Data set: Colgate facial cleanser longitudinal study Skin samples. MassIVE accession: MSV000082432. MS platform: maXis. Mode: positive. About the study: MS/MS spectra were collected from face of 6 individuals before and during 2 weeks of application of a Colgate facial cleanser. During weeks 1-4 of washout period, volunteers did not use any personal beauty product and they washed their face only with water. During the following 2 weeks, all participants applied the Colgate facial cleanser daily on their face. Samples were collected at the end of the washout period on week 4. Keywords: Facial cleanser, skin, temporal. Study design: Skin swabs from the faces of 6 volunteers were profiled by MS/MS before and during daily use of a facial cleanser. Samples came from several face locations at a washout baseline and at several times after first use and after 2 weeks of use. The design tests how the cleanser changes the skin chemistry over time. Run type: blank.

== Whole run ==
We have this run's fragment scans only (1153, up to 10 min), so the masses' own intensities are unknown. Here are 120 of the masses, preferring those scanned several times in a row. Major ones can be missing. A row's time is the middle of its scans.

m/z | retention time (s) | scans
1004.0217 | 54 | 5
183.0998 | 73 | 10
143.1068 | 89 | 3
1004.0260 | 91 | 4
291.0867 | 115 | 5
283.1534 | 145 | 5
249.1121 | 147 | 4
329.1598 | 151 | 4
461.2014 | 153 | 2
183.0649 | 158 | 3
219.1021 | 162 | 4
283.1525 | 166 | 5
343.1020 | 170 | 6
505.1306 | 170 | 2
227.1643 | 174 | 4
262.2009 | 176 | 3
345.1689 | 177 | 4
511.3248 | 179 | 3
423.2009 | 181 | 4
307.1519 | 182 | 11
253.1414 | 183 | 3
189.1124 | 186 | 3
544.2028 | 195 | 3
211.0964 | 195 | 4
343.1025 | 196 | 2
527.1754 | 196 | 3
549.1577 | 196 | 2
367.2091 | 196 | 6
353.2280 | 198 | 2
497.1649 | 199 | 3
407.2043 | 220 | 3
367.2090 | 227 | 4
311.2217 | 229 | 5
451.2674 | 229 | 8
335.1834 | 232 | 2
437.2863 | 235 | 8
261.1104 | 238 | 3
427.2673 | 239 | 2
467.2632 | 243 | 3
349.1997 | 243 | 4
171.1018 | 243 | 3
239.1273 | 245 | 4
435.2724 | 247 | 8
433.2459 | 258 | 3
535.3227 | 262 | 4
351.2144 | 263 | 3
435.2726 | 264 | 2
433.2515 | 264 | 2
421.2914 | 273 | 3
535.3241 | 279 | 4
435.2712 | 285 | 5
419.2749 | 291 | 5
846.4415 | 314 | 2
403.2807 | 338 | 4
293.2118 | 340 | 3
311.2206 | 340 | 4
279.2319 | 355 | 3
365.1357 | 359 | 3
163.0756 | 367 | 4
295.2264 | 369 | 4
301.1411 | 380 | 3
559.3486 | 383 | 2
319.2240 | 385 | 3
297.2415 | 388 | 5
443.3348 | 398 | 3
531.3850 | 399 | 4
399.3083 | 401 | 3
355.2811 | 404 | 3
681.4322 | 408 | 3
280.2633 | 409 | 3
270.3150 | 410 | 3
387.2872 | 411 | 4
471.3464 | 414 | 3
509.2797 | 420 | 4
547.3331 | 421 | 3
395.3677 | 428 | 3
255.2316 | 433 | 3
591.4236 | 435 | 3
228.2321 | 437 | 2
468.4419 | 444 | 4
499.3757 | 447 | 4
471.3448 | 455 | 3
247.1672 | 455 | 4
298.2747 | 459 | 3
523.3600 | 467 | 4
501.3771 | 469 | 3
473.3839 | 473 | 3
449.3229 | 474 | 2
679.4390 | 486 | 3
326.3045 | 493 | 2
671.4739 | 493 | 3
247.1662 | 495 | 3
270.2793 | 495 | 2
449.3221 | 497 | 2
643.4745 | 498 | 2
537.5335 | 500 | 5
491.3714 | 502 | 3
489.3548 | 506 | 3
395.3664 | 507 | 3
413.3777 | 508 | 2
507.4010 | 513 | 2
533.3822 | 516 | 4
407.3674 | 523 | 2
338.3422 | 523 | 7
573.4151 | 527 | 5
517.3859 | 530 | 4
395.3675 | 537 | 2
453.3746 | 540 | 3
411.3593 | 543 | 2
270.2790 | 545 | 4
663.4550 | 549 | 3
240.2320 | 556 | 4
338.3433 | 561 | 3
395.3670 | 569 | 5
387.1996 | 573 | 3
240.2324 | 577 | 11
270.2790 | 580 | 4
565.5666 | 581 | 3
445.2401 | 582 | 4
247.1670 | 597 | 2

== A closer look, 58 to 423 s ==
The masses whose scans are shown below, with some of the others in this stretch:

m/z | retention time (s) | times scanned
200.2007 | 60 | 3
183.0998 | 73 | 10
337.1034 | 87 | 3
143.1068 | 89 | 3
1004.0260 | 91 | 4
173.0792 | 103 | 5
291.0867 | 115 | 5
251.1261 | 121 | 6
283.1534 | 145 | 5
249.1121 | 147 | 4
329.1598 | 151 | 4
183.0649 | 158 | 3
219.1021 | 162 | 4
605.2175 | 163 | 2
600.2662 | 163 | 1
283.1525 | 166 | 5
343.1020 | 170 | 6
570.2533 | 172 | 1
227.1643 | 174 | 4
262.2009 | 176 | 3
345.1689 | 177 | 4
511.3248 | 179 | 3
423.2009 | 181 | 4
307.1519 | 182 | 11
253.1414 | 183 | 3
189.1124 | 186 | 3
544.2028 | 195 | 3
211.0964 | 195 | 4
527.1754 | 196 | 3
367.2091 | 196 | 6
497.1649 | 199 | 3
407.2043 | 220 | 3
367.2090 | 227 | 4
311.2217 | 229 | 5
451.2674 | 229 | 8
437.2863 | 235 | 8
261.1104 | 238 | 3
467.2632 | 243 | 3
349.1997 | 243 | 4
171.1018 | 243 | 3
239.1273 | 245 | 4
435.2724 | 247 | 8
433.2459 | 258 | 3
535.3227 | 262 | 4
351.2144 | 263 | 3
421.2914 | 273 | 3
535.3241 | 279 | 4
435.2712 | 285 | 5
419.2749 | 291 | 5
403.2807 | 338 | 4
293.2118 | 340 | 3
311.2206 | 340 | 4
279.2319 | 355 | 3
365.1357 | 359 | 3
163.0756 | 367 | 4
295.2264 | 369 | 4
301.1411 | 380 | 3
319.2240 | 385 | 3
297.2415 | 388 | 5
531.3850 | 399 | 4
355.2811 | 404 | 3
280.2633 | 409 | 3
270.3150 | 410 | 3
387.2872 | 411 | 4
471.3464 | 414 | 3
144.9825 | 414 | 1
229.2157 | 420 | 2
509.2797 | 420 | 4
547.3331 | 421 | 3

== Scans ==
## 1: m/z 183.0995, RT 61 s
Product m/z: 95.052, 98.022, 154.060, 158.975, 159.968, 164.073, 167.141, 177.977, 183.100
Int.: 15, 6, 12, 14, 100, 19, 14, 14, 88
Ion formula probably C10H15O3+. A better scan would help confirm this. Some main peaks are unassigned, so the spectrum may be mixed.

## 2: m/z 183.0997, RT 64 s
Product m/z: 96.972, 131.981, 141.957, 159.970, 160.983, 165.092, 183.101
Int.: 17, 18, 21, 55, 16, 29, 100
Ion formula probably C10H15O3+. A better scan would help confirm this.

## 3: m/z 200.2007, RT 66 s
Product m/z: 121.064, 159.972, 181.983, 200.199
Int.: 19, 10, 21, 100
Ion formula C12H26NO+; adduct and structure open.

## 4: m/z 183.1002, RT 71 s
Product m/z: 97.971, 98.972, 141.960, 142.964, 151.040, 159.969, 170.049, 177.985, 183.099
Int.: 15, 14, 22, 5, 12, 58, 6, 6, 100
Reads as inorganic or metal-containing ion. Estimated probability 0.80.

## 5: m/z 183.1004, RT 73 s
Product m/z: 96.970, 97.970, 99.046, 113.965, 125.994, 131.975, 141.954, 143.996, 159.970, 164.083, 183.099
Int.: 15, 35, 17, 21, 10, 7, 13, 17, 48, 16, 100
Reads as inorganic or metal-containing ion. Estimated probability 0.80.

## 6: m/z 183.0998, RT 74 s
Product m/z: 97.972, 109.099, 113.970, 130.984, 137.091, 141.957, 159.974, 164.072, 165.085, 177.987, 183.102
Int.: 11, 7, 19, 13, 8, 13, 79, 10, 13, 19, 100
Ion formula probably C10H15O3+. A better scan would help confirm this. Some main peaks are unassigned, so the spectrum may be mixed.

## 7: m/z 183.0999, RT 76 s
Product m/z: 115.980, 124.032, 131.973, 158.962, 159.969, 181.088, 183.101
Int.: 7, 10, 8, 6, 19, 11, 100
Ion formula probably C10H15O3+. A better scan would help confirm this.

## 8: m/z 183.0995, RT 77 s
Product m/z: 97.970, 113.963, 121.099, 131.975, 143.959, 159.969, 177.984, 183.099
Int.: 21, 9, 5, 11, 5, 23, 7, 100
Reads as inorganic or metal-containing ion. Estimated probability 0.80.

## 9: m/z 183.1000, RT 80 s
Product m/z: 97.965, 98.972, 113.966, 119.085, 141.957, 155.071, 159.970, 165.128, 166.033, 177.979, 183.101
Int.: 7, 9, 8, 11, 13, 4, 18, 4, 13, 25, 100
Ion formula probably C10H15O3+. A better scan would help confirm this.

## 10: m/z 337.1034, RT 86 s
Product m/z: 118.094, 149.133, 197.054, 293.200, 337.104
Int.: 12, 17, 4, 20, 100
Ion formula C18H18NaO5+; adduct and structure open. Another ion of the same compound would help confirm this.

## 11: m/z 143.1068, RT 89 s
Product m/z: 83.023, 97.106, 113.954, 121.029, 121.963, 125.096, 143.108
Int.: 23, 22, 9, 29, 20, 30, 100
C8H15O2+; most likely C8H14O2 as [M+H]+. No structure assigned.

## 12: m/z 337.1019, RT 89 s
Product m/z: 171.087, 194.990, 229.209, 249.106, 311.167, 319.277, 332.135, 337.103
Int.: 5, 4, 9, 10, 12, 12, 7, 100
Ion formula probably C18H18NaO5+. Another ion of the same compound would help confirm this.

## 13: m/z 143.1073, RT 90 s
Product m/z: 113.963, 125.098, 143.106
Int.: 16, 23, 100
C8H15O2+; most likely C8H14O2 as [M+H]+. No structure assigned.

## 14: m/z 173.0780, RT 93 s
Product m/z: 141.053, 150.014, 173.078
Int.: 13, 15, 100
Ion formula probably C6H14NaO4+. A better scan would help confirm this.

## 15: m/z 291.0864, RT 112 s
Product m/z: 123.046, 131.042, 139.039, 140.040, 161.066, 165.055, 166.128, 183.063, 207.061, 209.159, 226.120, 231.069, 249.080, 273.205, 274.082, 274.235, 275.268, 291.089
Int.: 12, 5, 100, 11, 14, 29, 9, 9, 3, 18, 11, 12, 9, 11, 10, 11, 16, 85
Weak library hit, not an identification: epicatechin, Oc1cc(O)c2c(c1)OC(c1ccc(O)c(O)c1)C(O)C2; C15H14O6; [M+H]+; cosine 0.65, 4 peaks.

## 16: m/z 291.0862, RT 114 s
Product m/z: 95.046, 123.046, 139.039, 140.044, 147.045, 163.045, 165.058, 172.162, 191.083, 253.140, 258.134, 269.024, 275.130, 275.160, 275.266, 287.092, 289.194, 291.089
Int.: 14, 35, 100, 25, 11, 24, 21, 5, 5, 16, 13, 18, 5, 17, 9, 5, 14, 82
C15H15O6+; most likely C15H14O6 as [M+H]+. No structure assigned.

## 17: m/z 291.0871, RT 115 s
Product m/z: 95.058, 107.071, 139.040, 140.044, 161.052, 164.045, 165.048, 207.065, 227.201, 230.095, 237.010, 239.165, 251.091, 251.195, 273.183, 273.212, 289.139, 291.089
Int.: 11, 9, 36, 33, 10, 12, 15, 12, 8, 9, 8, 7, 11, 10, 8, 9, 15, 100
Low-mass fragments fit 140.044 C5H6N3O2+.

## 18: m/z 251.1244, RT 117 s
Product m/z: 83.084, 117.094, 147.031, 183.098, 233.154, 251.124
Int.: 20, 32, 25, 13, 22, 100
Ion formula probably C12H20NaO4+. A better scan would help confirm this.

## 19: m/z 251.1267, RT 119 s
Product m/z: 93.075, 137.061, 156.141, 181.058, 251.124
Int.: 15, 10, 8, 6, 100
Ion formula probably C12H20NaO4+. A better scan would help confirm this.

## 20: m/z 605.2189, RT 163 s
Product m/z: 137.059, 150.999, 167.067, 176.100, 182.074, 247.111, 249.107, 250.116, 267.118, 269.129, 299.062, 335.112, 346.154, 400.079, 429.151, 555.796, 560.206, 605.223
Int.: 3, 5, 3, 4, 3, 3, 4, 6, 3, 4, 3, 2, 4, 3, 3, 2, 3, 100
[M+Na]+ of C28H38O13; a weak lead is Lyoniresinol 9'-glucoside, COc1cc(C2c3c(cc(OC)c(O)c3OC)CC(CO)C2COC2OC(CO)C(O)C(O)C2O)cc(OC)c1O or something close to it. A better scan would help confirm this. Estimated probability 0.56.
Peak formulas, by exact mass:
137.059 = C8H9O2+
150.999 = C5H4NaO4+
167.067 = C7H12NaO3+
247.111 = C18H15O+
299.062 = C9H15O11+
605.223 = C28H38NaO13+ precursor

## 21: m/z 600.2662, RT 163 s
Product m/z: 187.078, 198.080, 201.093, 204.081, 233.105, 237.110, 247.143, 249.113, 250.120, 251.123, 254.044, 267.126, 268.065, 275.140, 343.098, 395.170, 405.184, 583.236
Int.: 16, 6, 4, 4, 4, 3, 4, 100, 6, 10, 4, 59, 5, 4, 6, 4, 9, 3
Comes out with scan 20, and together they fit one molecule, C28H38O13, as [M+Na]+ there and [M+NH4]+ here. The ion is then C28H42NO13+.
Peak formulas, by exact mass:
249.113 = C14H17O4+
268.065 = C8H14NO9+

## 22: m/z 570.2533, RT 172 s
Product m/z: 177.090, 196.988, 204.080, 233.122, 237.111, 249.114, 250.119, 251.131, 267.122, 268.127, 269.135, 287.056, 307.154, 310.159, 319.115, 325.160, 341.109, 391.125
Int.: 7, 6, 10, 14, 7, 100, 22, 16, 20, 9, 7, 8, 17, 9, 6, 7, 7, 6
Ion formula C27H40NO12+; adduct and structure open. Estimated probability 0.98.
Peak formulas, by exact mass:
177.090 = C11H13O2+
204.080 = C15H10N+
237.111 = C13H17O4+
267.122 = C14H19O5+
287.056 = C15H11O6+
307.154 = C17H23O5+
310.159 = C23H20N+
319.115 = C17H19O6+
341.109 = C12H21O11+
391.125 = C16H23O11+

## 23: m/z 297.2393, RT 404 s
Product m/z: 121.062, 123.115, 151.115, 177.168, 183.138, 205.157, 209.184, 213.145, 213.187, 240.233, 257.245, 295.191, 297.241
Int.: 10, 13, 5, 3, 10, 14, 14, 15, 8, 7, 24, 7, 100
Ion formula probably C18H33O3+. A better scan would help confirm this.

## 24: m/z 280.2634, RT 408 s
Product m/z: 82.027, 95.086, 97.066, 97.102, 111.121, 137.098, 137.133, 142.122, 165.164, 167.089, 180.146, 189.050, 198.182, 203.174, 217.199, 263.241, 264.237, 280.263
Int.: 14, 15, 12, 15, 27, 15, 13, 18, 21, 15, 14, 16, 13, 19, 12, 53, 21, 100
C18H34NO+; most likely C18H33NO as [M+H]+. No structure assigned.

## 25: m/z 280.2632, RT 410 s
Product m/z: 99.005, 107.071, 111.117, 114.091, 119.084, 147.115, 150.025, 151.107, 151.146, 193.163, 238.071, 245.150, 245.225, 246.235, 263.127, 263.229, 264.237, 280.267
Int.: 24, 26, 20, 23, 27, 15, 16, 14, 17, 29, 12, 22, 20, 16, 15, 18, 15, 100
Neutral losses: H2O + NH3 to 245.225. Low-mass fragments fit 111.117 C8H15+.

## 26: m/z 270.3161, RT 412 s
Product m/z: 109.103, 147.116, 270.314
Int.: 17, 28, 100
Ion formula probably C18H40N+. A better scan would help confirm this.

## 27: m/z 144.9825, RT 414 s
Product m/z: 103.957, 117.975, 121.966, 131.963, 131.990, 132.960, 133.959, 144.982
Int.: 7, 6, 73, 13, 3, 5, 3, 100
Reads as inorganic or metal-containing ion. Estimated probability 0.80.

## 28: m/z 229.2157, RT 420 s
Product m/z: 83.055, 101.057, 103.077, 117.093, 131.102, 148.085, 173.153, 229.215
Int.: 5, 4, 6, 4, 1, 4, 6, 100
C14H29O2+; most likely C14H28O2 as [M+H]+. No structure assigned.

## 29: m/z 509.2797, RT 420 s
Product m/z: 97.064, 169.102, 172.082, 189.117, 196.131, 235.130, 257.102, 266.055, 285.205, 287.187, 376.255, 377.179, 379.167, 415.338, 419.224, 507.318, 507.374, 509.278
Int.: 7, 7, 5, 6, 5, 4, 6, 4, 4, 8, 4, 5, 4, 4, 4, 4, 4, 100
Ion formula probably C29H43NaO4P+. Another ion of the same compound would help confirm this.

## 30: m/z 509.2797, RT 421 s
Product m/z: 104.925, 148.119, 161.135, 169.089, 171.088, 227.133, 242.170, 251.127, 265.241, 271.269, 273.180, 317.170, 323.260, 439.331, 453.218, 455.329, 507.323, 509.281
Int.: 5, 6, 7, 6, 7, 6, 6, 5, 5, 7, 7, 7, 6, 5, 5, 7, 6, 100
Ion formula probably C29H43NaO4P+. Another ion of the same compound would help confirm this.

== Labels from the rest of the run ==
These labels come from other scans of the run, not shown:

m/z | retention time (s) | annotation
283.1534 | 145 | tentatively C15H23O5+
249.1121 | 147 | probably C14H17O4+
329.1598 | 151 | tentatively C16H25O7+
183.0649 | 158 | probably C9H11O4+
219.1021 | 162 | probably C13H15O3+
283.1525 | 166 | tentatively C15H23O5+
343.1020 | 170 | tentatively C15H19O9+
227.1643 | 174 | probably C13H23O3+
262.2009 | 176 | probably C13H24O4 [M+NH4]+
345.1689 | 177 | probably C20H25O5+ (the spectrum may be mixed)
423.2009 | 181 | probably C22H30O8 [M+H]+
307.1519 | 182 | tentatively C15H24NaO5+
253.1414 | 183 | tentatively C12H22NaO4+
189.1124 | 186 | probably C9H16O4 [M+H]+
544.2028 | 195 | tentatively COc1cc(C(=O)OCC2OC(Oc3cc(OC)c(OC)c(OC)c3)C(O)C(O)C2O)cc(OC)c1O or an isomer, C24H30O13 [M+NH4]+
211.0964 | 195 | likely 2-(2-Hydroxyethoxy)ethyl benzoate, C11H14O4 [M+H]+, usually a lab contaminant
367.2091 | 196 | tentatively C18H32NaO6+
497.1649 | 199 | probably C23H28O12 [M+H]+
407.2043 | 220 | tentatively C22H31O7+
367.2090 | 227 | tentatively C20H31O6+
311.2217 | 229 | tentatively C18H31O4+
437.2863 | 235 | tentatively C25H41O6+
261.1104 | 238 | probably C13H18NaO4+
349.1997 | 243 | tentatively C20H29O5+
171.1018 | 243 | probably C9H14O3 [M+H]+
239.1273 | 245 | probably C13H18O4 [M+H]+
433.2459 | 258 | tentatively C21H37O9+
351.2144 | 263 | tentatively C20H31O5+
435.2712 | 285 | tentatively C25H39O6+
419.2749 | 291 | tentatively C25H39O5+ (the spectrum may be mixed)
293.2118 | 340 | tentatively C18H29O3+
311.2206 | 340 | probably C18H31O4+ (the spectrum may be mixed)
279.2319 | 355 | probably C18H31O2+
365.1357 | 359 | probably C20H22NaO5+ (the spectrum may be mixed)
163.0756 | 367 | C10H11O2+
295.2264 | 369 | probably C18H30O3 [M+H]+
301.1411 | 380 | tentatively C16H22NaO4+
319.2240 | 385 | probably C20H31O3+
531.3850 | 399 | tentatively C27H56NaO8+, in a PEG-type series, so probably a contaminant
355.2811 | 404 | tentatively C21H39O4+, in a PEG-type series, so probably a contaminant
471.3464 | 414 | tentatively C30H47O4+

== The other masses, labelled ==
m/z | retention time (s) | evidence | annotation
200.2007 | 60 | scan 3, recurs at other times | probably C12H26NO+ (perhaps background, or a peak's tail)
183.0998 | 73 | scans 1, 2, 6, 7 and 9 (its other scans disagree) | tentatively C10H15O3+ (the spectrum may be mixed)
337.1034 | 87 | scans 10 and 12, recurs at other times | probably C18H18NaO5+ (perhaps background, or a peak's tail)
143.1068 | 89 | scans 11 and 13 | probably C8H14O2 [M+H]+
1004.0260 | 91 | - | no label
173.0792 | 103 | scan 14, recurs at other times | tentatively C6H14NaO4+ (perhaps background, or a peak's tail)
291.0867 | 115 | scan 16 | probably C15H14O6 [M+H]+
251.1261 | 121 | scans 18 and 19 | tentatively C12H20NaO4+
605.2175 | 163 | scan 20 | tentatively Lyoniresinol 9'-glucoside or an isomer, C28H38O13 [M+Na]+
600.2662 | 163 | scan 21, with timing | probably [M+NH4]+ of the molecule that gives 605.2175 (tentatively Lyoniresinol 9'-glucoside or an isomer)
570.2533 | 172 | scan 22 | C27H40NO12+
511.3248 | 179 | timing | probably [2M+Na]+ of the molecule that gives 262.2009 (C13H24O4)
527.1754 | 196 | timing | probably [M+H]+ of the molecule that gives 544.2028 (C24H30O13)
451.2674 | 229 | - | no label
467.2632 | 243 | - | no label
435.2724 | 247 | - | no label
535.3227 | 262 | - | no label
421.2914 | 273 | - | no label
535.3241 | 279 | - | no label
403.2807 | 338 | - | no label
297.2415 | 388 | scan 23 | tentatively C18H33O3+
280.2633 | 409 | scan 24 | probably C18H33NO [M+H]+
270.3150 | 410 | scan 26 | tentatively C18H40N+
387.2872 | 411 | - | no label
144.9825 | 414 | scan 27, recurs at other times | probably an inorganic or metal-containing ion (perhaps background, or a peak's tail)
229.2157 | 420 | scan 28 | probably C14H28O2 [M+H]+
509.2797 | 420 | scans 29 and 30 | tentatively C29H43NaO4P+
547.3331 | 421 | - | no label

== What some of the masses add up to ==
- At 163 s, 2 masses probably come from one molecule, tentatively Lyoniresinol 9'-glucoside or an isomer (C28H38O13): 605.2175 [M+Na]+ and 600.2662 [M+NH4]+.
- At 176 s, 2 masses probably come from one molecule, C13H24O4: 262.2009 [M+NH4]+ and 511.3248 [2M+Na]+.
- At 195 s, 2 masses probably come from one molecule, tentatively COc1cc(C(=O)OCC2OC(Oc3cc(OC)c(OC)c(OC)c3)C(O)C(O)C2O)cc(OC)c1O or an isomer (C24H30O13): 544.2028 [M+NH4]+ and 527.1754 [M+H]+.